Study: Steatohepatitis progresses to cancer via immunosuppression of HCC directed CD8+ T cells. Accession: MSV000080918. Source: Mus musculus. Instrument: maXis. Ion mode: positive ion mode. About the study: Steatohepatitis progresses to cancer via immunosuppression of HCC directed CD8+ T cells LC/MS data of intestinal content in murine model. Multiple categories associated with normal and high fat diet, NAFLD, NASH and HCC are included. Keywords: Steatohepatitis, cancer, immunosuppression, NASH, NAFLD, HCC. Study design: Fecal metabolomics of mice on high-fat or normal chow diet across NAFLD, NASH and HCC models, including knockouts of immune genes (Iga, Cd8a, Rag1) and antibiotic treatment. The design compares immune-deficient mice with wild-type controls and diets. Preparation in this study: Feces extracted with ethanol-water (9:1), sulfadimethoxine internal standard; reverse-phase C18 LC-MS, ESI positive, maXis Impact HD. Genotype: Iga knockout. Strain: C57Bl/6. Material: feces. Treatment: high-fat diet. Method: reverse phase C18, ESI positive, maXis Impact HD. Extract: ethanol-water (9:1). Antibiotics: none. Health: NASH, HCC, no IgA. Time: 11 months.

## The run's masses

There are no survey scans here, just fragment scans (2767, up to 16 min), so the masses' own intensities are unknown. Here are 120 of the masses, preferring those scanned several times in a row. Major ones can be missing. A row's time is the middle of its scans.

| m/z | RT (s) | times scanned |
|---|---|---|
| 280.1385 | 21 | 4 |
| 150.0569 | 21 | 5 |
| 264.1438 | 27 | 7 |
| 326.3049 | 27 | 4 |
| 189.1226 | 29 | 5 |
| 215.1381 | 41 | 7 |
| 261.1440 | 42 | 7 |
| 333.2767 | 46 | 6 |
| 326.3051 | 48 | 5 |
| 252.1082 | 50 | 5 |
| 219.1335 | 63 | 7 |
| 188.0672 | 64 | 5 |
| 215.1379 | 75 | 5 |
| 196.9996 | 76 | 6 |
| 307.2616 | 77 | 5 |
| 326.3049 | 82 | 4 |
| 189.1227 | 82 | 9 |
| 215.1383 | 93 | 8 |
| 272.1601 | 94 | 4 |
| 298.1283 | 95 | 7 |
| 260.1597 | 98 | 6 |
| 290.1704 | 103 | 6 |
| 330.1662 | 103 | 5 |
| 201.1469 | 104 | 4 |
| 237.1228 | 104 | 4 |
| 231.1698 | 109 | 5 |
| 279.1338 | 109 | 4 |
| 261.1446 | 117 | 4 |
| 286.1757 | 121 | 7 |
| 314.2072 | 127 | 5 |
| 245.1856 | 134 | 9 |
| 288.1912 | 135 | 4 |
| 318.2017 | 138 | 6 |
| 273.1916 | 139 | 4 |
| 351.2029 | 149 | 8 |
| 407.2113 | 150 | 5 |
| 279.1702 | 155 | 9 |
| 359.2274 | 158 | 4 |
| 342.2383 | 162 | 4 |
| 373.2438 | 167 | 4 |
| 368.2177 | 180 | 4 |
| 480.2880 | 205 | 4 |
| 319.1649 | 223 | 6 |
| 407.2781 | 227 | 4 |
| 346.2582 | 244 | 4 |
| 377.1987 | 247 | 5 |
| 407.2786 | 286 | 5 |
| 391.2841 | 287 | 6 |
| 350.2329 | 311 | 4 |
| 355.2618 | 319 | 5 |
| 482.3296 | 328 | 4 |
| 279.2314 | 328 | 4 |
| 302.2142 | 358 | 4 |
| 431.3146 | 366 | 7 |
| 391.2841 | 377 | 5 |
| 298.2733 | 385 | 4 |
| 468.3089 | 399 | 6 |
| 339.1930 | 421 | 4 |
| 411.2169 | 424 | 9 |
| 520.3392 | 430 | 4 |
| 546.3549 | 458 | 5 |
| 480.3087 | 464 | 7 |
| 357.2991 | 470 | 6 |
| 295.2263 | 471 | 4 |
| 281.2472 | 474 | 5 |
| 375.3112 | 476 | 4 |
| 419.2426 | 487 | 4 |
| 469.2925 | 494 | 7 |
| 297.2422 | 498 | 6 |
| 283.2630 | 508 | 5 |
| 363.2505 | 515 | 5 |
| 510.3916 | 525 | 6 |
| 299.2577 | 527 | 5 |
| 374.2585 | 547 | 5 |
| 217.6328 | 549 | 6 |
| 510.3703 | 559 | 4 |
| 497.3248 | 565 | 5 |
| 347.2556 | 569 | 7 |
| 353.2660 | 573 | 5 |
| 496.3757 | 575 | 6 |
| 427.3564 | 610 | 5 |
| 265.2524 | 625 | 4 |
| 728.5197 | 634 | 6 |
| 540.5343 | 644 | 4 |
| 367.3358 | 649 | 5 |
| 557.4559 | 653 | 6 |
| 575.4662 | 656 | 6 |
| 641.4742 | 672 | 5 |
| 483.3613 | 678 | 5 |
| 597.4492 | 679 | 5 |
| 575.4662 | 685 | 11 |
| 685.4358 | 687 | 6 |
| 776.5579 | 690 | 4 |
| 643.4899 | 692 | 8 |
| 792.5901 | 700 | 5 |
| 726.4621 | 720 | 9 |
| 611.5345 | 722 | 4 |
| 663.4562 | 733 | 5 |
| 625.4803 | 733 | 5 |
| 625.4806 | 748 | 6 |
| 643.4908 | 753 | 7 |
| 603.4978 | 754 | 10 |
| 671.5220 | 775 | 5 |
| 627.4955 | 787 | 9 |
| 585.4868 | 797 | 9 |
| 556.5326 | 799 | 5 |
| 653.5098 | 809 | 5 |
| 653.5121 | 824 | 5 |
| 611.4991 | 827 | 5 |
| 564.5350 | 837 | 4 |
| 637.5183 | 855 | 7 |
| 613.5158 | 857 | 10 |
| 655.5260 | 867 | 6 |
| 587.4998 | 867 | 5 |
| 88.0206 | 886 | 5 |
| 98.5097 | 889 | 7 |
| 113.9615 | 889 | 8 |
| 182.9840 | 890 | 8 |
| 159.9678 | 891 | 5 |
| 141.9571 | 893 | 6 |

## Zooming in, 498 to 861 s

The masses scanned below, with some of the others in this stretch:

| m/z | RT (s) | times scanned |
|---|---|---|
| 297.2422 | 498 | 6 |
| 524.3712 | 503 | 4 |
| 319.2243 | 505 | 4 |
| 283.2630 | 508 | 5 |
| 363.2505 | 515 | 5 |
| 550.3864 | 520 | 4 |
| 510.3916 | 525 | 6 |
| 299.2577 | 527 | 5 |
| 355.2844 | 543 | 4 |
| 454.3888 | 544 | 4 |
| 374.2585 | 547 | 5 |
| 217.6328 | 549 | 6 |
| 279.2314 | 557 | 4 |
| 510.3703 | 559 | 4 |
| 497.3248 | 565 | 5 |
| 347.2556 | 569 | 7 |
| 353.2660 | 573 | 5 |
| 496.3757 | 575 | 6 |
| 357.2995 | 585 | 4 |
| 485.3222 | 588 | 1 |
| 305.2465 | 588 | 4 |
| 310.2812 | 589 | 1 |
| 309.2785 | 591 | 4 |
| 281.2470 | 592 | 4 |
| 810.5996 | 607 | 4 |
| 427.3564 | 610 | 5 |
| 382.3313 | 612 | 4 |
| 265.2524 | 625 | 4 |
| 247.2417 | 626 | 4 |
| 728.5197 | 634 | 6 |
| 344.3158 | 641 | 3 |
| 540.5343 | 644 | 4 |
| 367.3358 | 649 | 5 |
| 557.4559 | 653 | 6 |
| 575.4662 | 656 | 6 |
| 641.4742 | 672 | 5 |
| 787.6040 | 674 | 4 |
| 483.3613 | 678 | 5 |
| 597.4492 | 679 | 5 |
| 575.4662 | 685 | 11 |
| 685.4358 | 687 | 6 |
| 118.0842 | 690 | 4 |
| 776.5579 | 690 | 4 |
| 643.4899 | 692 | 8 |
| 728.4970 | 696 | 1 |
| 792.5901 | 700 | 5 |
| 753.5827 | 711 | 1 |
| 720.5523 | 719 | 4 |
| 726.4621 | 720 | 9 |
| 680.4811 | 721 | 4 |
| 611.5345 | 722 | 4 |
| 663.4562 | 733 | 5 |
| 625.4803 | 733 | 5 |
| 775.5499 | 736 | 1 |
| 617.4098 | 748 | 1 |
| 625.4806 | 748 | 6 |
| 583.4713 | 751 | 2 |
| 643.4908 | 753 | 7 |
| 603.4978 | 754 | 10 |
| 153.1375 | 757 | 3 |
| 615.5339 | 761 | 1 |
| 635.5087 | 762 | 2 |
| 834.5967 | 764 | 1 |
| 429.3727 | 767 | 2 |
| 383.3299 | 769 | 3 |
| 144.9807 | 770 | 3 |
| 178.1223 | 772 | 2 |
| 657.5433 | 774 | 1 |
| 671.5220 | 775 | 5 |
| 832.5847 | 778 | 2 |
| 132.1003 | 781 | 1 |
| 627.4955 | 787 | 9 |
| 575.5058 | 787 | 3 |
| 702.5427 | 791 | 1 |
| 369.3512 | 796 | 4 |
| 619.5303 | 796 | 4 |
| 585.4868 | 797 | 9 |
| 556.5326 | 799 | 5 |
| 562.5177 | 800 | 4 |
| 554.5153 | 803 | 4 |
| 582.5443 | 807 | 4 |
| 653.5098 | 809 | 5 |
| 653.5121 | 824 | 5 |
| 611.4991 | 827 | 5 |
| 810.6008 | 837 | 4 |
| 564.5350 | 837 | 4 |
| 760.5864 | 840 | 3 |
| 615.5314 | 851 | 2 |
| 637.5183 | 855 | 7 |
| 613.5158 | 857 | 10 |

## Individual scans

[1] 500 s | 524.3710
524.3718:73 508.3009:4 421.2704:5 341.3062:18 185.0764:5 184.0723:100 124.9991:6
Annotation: Ion formula C26H55NO7P+; adduct and structure open. Class: Glycerophospholipids.
Fragment ions:
  124.9991 C2H6O4P+
  184.0723 C5H15NO4P+
  341.3062 C24H39N+•
  421.2704 C21H42O6P+
  524.3718 C26H55NO7P+ (precursor)

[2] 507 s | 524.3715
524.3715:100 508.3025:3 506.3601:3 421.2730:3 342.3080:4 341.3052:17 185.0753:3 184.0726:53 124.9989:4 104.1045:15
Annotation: Level 3: C26H54NO7P | [M+H]+ | LPC 18:0 or isomer.
Fragment ions:
  124.9989 C2H6O4P+
  184.0726 C5H15NO4P+
  506.3601 C26H53NO6P+ loss of H2O
  524.3715 C26H55NO7P+ (precursor)

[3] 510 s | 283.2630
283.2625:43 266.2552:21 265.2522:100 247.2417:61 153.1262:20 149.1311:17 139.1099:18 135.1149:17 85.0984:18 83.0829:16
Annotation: Ion formula C18H35O2+; adduct and structure open.
Fragment ions:
  135.1149 C10H15+
  139.1099 C9H15O+
  149.1311 C11H17+
  153.1262 C10H17O+
  247.2417 C18H31+ loss of 2 H2O
  265.2522 C18H33O+ loss of H2O
  283.2625 C18H35O2+ (precursor)

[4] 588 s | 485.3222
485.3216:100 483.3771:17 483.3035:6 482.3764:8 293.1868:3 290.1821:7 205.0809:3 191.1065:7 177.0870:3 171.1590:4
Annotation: No confident match or formula.

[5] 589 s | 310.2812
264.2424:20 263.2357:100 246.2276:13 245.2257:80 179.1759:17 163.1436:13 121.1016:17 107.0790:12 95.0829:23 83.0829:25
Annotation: A weak lead: FA 18:2 ethyl ester, C20H36O2, [M+H]+. What was isolated is the M+1 isotope of that ion.

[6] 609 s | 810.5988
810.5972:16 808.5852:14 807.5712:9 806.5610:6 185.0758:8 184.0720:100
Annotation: C46H85NO8P+; most likely C46H84NO8P as [M+H]+. No structure assigned. Class: Glycerophospholipids.
Fragment ions:
  184.0720 C5H15NO4P+
  810.5972 C46H85NO8P+ (precursor)

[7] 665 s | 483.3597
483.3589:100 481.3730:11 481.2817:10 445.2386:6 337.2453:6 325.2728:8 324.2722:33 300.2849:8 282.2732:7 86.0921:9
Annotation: Not annotated.

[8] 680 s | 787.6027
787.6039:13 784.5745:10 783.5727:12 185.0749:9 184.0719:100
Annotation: Ion formula C44H85NO8P+; adduct and structure open. Class: Glycerophospholipids. What was isolated is the M+1 isotope of that ion.

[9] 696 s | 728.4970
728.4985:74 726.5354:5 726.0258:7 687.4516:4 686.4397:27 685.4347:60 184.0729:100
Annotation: Tentative formulas, best first: C39H70NO11+ 0.10.

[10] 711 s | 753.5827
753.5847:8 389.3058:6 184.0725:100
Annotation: Tentative composition C41H83N2NaO6P+. Another ion of the same compound would help confirm this.

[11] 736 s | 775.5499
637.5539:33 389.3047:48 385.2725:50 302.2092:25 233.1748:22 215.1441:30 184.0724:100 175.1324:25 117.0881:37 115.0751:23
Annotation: No confident match or formula.

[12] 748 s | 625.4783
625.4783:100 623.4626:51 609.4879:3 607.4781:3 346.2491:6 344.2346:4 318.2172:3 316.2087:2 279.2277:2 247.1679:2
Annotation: Tentative composition C38H66NaO5+. Another ion of the same compound would help confirm this.

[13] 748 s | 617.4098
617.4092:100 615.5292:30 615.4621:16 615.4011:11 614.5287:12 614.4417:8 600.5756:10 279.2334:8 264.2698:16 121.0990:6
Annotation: Unknown.

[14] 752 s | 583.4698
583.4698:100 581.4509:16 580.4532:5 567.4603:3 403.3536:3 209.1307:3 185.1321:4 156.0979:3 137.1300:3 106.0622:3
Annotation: Tentative composition C36H64NaO4+. Another ion of the same compound would help confirm this.

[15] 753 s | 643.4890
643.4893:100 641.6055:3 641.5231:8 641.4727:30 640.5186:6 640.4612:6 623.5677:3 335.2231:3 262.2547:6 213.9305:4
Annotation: Tentative composition C38H68NaO6+. This scan alone may not settle the call.

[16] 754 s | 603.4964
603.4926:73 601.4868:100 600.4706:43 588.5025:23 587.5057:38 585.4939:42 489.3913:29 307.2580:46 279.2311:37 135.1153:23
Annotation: Ion formula C38H67O5+; adduct and structure open. This scan alone may not settle the call.

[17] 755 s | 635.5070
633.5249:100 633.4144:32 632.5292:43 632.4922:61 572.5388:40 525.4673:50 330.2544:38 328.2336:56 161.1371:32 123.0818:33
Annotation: Unknown.

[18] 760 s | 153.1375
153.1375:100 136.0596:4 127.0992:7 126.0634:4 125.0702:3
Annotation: Tentative composition C9H17N2+. This scan alone may not settle the call.

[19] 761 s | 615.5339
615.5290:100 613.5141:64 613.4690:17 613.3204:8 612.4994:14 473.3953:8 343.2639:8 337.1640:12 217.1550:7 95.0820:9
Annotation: Tentative composition C40H71O4+.

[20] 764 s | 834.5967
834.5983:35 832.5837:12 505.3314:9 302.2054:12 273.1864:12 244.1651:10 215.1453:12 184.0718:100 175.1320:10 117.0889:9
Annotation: C48H85NO8P+; most likely C48H84NO8P as [M+H]+. No structure assigned.
Fragment ions:
  175.1320 C9H19O3+
  184.0718 C5H15NO4P+
  834.5983 C48H85NO8P+ (precursor)

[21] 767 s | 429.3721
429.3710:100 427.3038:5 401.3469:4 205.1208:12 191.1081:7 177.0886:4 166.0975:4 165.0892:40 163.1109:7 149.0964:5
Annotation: C29H49O2+; most likely C29H48O2 as [M+H]+. No structure assigned.
Fragment ions:
  149.0964 C10H13O+
  163.1109 C11H15O+
  165.0892 C10H13O2+
  166.0975 C10H14O2+•
  177.0886 C11H13O2+
  205.1208 C13H17O2+
  429.3710 C29H49O2+ (precursor)

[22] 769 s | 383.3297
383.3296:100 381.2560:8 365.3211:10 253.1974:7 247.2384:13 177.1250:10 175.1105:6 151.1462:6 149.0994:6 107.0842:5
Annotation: Tentative composition C27H43O+.

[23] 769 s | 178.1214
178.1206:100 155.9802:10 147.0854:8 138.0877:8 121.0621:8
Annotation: Tentative composition C11H16NO+. This scan alone may not settle the call.

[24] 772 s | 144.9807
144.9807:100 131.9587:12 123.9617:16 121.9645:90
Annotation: Likely inorganic or metal-containing ion.

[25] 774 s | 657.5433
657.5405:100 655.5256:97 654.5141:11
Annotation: Tentative composition C40H74NaO5+. This scan alone may not settle the call.

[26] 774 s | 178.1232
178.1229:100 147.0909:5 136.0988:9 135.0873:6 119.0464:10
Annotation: Tentative composition C11H16NO+. This scan alone may not settle the call.

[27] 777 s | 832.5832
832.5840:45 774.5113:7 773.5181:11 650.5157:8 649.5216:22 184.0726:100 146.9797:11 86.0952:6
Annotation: Tentative composition C46H84NNaO8P+. Class: Glycerophospholipids.
Fragment ions:
  86.0952 C5H12N+
  146.9797 C2H5NaO4P+
  832.5840 C46H84NNaO8P+ (precursor)

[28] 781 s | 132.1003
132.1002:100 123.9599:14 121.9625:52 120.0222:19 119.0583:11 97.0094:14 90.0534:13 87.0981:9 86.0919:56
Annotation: Losses from the precursor: C3H6 to 90.0534. Low-mass fragments fit 90.0534 C3H8NO2+.

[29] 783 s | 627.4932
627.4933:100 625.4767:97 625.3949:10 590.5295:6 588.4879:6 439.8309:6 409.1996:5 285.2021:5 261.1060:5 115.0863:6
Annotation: Tentative composition C40H67O5+. This scan alone may not settle the call.

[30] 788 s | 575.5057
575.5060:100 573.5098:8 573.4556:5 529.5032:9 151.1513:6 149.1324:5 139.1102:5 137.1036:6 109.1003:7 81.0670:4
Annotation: Low-mass fragments fit 149.1324 C11H17+, 109.1003 C8H13+.

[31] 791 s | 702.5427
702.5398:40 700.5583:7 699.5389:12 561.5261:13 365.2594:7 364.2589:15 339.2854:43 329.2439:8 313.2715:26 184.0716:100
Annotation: Tentative composition C39H77NO7P+. Class: Glycerophospholipids.
Fragment ions:
  184.0716 C5H15NO4P+
  313.2715 C19H37O3+
  329.2439 C22H33O2+
  339.2854 C21H39O3+
  702.5398 C39H77NO7P+ (precursor)

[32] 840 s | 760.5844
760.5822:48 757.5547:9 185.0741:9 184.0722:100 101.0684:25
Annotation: C42H83NO8P+; most likely C42H82NO8P as [M+H]+. No structure assigned. Class: Glycerophospholipids. This scan alone may not settle the call.
Fragment ions:
  184.0722 C5H15NO4P+
  760.5822 C42H83NO8P+ (precursor)

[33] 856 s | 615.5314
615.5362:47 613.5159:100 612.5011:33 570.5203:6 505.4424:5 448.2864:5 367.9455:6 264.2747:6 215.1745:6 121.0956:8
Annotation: Low-mass fragments fit 121.0956 C4H13N2O2+. Tentative formulas, best first: C35H71N2O6+ 0.19.

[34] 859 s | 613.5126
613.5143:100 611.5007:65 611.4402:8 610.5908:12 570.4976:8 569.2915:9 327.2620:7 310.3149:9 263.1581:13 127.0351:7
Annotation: Tentative composition C38H70NaO4+. This scan alone may not settle the call.

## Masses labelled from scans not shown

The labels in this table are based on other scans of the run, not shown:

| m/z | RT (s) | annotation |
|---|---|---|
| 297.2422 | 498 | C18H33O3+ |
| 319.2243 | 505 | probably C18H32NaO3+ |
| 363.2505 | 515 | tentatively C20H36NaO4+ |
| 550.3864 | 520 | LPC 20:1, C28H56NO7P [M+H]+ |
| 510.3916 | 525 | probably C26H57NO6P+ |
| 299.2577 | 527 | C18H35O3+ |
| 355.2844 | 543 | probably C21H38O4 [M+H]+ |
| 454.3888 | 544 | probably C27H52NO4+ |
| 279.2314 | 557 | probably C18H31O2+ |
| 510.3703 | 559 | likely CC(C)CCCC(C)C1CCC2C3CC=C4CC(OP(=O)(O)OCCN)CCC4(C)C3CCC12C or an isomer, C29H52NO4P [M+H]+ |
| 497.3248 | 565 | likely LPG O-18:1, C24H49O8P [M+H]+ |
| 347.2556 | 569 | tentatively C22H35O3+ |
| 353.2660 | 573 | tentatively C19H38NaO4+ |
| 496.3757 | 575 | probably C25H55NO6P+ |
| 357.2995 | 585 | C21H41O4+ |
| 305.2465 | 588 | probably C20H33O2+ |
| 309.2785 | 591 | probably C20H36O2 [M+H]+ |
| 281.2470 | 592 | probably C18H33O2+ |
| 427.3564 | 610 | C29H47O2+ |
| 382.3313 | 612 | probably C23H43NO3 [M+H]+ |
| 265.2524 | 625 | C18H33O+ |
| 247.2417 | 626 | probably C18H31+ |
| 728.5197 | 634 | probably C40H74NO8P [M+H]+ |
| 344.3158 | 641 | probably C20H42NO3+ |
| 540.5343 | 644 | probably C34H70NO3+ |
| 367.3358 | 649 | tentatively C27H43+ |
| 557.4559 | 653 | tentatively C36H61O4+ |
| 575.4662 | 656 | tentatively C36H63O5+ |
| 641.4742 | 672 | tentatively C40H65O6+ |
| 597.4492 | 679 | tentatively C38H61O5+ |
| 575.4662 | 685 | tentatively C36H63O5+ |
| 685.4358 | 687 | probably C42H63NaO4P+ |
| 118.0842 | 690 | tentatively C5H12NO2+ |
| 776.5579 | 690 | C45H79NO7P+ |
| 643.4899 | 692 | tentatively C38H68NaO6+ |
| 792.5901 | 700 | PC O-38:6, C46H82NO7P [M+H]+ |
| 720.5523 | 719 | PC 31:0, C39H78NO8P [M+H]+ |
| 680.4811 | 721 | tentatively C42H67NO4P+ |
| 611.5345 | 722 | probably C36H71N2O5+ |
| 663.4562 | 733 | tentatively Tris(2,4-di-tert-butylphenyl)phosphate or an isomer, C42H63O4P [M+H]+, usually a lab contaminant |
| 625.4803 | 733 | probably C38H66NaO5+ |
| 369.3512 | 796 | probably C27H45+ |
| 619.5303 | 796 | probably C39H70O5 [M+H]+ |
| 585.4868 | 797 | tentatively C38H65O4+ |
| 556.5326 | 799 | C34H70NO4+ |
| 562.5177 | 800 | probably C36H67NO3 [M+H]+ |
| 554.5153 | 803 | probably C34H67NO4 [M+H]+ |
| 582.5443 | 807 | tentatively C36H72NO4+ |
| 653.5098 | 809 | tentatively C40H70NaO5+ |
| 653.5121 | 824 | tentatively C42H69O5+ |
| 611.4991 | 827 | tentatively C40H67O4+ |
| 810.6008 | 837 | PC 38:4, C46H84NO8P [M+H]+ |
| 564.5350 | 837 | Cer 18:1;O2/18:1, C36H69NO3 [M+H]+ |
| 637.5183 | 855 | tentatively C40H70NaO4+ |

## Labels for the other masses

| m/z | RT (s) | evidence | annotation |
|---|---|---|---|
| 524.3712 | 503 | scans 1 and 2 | tentatively LPC 18:0 or an isomer, C26H54NO7P [M+H]+ |
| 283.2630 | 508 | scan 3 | C18H35O2+ |
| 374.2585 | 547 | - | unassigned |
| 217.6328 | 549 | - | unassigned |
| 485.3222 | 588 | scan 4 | unassigned |
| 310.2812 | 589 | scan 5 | perhaps an isotope peak of C20H37O2+ |
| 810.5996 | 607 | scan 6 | probably C46H84NO8P [M+H]+ |
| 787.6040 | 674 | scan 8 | perhaps an isotope peak of C44H85NO8P+ |
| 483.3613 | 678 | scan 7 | unassigned |
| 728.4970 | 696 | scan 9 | unassigned |
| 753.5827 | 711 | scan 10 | tentatively C41H83N2NaO6P+ |
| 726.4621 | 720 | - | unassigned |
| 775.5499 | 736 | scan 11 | unassigned |
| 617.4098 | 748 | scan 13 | unassigned |
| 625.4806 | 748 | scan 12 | tentatively C38H66NaO5+ |
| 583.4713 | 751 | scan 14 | tentatively C36H64NaO4+ |
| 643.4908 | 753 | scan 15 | tentatively C38H68NaO6+ |
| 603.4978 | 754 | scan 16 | probably C38H67O5+ |
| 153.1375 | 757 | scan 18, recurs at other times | tentatively C9H17N2+ (perhaps background, or a peak's tail) |
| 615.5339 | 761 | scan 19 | tentatively C40H71O4+ |
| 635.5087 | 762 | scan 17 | unassigned |
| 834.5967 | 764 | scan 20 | probably C48H84NO8P [M+H]+ |
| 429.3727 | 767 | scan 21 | probably C29H48O2 [M+H]+ |
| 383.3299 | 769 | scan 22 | tentatively C27H43O+ |
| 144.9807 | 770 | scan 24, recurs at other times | probably an inorganic or metal-containing ion (perhaps background, or a peak's tail) |
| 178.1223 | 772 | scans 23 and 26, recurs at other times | tentatively C11H16NO+ (perhaps background, or a peak's tail) |
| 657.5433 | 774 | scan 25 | tentatively C40H74NaO5+ |
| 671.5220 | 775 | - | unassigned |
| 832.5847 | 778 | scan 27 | tentatively C46H84NNaO8P+ |
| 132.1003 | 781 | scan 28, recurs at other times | unassigned (perhaps background, or a peak's tail) |
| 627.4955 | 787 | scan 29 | tentatively C40H67O5+ |
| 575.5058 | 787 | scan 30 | unassigned |
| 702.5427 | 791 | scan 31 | tentatively C39H77NO7P+ |
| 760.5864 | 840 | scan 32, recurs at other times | probably C42H82NO8P [M+H]+ (perhaps background, or a peak's tail) |
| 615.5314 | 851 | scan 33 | unassigned |
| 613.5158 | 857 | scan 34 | tentatively C38H70NaO4+ |